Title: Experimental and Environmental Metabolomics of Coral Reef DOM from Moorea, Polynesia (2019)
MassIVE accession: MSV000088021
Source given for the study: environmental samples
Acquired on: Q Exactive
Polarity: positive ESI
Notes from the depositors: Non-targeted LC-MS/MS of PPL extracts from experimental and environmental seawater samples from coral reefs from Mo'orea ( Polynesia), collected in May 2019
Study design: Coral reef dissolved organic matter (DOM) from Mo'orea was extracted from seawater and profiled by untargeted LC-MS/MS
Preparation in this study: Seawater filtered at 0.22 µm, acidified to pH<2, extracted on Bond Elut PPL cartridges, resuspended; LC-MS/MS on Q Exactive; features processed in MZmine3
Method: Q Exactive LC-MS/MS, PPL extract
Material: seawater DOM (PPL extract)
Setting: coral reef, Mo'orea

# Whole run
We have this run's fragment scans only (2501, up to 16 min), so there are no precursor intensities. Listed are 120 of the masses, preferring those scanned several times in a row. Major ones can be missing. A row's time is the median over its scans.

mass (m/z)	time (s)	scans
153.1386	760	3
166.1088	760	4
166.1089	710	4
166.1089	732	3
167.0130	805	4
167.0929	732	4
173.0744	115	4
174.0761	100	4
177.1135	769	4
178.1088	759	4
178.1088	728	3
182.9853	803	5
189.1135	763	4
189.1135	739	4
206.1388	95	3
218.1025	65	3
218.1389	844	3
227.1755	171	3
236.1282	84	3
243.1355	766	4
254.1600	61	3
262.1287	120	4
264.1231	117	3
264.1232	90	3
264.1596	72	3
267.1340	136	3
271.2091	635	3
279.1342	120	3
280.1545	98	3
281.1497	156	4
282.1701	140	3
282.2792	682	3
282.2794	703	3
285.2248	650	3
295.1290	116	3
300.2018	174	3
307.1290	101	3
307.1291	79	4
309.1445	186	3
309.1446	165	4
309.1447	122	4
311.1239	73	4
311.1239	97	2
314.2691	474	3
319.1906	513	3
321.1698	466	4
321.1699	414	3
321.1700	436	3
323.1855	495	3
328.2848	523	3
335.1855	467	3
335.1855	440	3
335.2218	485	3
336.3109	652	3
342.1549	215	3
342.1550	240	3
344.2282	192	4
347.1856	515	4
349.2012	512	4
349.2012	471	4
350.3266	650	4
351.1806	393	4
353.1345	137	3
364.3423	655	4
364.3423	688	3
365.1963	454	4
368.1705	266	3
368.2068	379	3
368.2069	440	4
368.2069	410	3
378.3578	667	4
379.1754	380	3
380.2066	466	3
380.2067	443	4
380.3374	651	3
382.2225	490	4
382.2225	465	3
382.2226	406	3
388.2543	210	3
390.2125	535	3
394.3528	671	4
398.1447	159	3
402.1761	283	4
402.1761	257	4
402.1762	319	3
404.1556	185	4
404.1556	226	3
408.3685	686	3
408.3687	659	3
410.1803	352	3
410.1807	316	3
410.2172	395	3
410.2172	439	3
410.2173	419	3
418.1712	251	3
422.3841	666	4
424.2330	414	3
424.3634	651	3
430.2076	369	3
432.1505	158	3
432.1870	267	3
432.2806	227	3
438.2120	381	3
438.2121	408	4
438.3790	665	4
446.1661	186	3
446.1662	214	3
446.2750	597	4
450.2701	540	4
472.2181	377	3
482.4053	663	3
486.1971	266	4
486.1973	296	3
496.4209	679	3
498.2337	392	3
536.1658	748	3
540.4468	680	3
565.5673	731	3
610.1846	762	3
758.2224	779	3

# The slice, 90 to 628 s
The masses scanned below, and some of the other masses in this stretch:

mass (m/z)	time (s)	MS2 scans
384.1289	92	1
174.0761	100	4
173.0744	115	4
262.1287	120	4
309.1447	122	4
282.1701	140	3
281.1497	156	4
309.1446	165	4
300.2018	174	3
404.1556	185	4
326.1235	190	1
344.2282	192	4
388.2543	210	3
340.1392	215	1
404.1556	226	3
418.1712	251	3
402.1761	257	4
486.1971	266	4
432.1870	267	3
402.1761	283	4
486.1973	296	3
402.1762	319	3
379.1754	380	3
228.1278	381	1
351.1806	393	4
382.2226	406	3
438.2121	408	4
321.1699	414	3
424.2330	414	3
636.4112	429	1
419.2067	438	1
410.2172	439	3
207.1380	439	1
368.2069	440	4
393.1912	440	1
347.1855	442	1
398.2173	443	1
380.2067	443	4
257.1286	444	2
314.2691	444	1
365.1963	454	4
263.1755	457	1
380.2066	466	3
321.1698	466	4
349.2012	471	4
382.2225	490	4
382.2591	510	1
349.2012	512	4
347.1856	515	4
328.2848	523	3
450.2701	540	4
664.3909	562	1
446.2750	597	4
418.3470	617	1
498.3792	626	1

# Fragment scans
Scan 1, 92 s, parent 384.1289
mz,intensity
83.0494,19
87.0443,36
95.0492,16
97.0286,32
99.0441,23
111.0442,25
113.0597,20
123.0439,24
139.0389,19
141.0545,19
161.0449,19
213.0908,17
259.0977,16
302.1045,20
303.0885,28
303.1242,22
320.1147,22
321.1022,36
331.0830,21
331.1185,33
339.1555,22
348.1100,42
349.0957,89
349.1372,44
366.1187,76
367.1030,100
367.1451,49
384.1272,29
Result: Ion formula C17H22NO9+; adduct and structure open. (p = 0.90)

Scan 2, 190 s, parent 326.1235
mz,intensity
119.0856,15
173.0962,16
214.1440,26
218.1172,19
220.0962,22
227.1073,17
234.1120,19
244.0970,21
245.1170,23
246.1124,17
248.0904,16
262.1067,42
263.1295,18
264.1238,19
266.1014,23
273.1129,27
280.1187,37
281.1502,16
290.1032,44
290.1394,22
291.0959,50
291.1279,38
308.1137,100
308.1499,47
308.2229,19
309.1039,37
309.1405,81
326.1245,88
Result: Ion formula C15H20NO7+; adduct and structure open. (p = 1.00)

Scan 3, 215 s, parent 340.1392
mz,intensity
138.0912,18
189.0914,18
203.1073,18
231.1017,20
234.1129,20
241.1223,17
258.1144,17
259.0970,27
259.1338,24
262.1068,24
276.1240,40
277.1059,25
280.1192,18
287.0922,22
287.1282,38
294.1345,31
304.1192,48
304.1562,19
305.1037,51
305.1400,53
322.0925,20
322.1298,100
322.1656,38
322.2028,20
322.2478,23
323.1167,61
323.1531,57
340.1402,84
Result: Ion formula C16H22NO7+; adduct and structure open. (p = 1.00)

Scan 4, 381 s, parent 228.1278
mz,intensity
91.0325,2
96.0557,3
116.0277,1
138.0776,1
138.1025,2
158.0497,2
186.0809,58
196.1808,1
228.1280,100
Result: [M+H]+ of Ametryn (C9H17N5S); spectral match. CCNc1nc(NC(C)C)nc(SC)n1 Regioisomers cannot be ruled out by MS2. (Organoheterocyclic compounds > Triazines)

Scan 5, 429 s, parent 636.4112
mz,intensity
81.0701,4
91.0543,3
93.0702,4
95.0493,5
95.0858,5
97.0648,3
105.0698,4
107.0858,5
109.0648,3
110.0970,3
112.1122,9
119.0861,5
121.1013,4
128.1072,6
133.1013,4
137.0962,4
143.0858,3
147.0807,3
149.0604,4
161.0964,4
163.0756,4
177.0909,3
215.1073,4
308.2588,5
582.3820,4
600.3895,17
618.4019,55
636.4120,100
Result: Best ion formula, uncertain: C35H58NO9+. (p = 0.88)

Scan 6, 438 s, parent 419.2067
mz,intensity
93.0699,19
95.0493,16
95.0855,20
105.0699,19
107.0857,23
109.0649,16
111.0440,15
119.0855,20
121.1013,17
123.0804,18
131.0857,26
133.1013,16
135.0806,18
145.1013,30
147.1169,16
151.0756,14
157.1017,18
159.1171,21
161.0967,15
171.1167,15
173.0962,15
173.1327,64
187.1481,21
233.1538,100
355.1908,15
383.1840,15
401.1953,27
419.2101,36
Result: Ion formula C23H31O7+; adduct and structure open. (p = 1.00)

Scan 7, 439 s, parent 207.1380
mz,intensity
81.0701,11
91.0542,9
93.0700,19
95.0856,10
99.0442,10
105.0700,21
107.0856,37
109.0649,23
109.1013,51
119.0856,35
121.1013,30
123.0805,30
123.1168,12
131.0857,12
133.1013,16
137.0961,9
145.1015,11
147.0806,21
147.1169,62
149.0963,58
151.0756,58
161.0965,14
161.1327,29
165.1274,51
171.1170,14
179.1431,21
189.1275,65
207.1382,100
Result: Ion formula C13H19O2+; adduct and structure open. (p = 1.00)

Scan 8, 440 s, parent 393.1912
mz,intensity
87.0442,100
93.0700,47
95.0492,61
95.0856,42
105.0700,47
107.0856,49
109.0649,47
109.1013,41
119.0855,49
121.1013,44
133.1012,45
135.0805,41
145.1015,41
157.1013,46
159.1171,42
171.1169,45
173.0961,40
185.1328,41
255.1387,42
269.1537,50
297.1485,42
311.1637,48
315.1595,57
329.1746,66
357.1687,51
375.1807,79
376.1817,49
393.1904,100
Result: Ion formula C21H29O7+; adduct and structure open. (p = 0.99)

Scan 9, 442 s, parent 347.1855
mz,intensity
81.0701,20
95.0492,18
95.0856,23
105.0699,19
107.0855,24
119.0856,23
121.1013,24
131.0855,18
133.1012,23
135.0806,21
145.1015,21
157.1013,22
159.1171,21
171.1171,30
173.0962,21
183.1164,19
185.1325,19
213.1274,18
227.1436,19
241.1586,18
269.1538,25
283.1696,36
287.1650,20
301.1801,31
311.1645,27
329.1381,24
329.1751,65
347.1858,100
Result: Ion formula C20H27O5+; adduct and structure open. (p = 1.00)

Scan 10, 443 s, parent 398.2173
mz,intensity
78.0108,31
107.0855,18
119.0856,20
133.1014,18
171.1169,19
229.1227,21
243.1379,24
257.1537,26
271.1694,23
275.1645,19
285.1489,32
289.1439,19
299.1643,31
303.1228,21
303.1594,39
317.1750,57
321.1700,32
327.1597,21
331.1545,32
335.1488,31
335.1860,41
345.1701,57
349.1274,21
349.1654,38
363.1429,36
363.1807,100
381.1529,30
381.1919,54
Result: Ion C20H32NO7+, likely [M+NH4]+ of C20H28O7; structure open. (p = 0.96)

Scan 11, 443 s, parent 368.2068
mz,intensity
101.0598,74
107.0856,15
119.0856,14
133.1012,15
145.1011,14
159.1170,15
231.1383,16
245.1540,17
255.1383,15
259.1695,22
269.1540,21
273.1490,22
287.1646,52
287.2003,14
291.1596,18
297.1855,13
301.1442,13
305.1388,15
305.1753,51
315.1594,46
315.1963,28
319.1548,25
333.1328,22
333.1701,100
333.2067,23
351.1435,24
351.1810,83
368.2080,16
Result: Ion C19H30NO6+, likely [M+NH4]+ of C19H26O6; structure open. (p = 0.99)

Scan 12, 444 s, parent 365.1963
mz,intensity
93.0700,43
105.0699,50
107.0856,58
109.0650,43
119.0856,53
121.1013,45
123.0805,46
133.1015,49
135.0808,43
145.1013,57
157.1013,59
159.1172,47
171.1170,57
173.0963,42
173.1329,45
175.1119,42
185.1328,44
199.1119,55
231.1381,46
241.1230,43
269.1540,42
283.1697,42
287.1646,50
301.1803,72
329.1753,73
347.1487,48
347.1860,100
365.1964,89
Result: Ion formula C20H29O6+; adduct and structure open. (p = 1.00)

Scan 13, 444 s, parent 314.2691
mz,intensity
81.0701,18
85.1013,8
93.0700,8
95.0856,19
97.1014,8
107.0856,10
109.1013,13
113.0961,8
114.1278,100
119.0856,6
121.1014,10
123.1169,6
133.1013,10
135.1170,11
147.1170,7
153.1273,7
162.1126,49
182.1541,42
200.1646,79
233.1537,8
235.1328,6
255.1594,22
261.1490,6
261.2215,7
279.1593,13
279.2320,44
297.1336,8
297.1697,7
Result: Ion formula C18H36NO3+; adduct and structure open. (p = 1.00)

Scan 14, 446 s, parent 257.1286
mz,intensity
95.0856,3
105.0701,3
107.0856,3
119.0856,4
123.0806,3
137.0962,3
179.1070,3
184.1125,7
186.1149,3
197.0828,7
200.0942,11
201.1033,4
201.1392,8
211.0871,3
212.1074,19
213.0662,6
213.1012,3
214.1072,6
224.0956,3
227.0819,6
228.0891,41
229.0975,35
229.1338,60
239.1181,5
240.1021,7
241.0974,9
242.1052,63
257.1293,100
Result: Ion formula C15H17N2O2+; adduct and structure open. (p = 1.00)

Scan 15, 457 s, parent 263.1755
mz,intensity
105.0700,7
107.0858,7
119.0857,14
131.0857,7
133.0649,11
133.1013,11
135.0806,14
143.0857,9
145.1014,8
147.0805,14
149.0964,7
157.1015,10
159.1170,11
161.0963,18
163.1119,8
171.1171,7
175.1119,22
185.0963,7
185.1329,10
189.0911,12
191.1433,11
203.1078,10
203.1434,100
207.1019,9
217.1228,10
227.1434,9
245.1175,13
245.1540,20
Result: Best ion formula, uncertain: C15H23N2O2+. The call may need more than this one scan. (p = 0.71)

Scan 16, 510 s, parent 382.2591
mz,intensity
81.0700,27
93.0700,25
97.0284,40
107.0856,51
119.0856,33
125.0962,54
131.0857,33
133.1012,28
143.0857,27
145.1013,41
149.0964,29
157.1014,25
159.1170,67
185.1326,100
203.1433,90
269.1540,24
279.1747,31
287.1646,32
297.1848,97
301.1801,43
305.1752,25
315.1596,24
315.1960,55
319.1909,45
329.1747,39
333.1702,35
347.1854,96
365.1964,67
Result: Ion C21H36NO5+, likely [M+NH4]+ of C21H32O5; structure open. (p = 0.95)

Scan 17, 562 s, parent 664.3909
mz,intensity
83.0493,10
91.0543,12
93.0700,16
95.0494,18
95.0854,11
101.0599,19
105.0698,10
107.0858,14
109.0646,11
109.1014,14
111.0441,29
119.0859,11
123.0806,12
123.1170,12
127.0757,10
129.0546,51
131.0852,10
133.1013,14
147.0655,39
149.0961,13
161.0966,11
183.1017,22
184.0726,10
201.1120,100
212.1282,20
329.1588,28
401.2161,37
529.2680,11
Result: Ion formula C32H58NO13+; adduct and structure open. (p = 0.96)

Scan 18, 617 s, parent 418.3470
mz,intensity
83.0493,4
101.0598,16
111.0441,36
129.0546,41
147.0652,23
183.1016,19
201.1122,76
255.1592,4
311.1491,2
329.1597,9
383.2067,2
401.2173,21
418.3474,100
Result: Fragments with one fitting formula: 147.0652 C6H11O4+, 129.0546 C6H9O3+, 111.0441 C6H7O2+, 101.0598 C5H9O2+, 83.0493 C5H7O+. Formula: undetermined. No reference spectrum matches.

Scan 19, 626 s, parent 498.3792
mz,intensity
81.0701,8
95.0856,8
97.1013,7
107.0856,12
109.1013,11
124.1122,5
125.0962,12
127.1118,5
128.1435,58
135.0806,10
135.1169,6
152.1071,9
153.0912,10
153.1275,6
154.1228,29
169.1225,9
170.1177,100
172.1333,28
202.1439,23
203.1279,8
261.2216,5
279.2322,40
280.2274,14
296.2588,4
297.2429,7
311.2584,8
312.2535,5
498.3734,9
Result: Ion C28H52NO6+, likely [M+H]+ of C28H51NO6; structure open. (p = 0.85)

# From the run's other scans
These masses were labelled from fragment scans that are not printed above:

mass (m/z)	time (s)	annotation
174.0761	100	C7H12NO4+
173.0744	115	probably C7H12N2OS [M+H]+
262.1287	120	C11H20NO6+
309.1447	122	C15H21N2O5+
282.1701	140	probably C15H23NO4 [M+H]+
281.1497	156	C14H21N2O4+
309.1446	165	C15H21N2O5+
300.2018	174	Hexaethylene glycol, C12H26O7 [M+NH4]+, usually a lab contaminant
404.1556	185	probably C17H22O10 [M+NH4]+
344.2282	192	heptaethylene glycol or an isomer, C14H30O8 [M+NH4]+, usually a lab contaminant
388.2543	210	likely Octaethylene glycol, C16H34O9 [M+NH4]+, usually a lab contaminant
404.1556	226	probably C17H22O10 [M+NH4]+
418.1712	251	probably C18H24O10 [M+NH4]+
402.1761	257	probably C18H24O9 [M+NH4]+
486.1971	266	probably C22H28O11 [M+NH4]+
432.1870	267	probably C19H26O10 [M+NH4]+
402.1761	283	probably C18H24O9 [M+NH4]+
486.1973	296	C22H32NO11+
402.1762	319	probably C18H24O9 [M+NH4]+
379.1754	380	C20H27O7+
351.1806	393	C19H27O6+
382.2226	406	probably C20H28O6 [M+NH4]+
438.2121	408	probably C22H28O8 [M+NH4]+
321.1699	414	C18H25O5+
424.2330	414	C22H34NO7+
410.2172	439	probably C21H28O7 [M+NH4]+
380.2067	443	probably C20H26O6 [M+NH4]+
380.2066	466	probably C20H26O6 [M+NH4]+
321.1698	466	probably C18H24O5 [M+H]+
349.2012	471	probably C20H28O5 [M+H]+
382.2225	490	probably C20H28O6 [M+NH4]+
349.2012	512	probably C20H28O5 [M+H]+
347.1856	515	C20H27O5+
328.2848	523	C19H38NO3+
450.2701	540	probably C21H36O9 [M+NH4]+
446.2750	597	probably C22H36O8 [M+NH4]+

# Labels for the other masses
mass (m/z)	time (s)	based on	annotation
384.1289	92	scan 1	C17H22NO9+
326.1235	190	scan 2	C15H20NO7+
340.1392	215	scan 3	C16H22NO7+
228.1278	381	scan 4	putatively Ametryn, C9H17N5S [M+H]+
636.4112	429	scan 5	tentatively C35H58NO9+
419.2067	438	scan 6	C23H31O7+
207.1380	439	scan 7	C13H19O2+
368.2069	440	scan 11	probably C19H26O6 [M+NH4]+
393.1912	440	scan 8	C21H29O7+
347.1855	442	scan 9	C20H27O5+
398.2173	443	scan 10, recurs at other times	probably C20H28O7 [M+NH4]+ (perhaps background, or a peak's tail)
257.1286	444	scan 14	C15H17N2O2+
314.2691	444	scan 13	C18H36NO3+
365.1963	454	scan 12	C20H29O6+
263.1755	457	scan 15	tentatively C15H23N2O2+
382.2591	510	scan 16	probably C21H32O5 [M+NH4]+
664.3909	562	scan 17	C32H58NO13+
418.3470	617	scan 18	no label
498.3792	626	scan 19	probably C28H51NO6 [M+H]+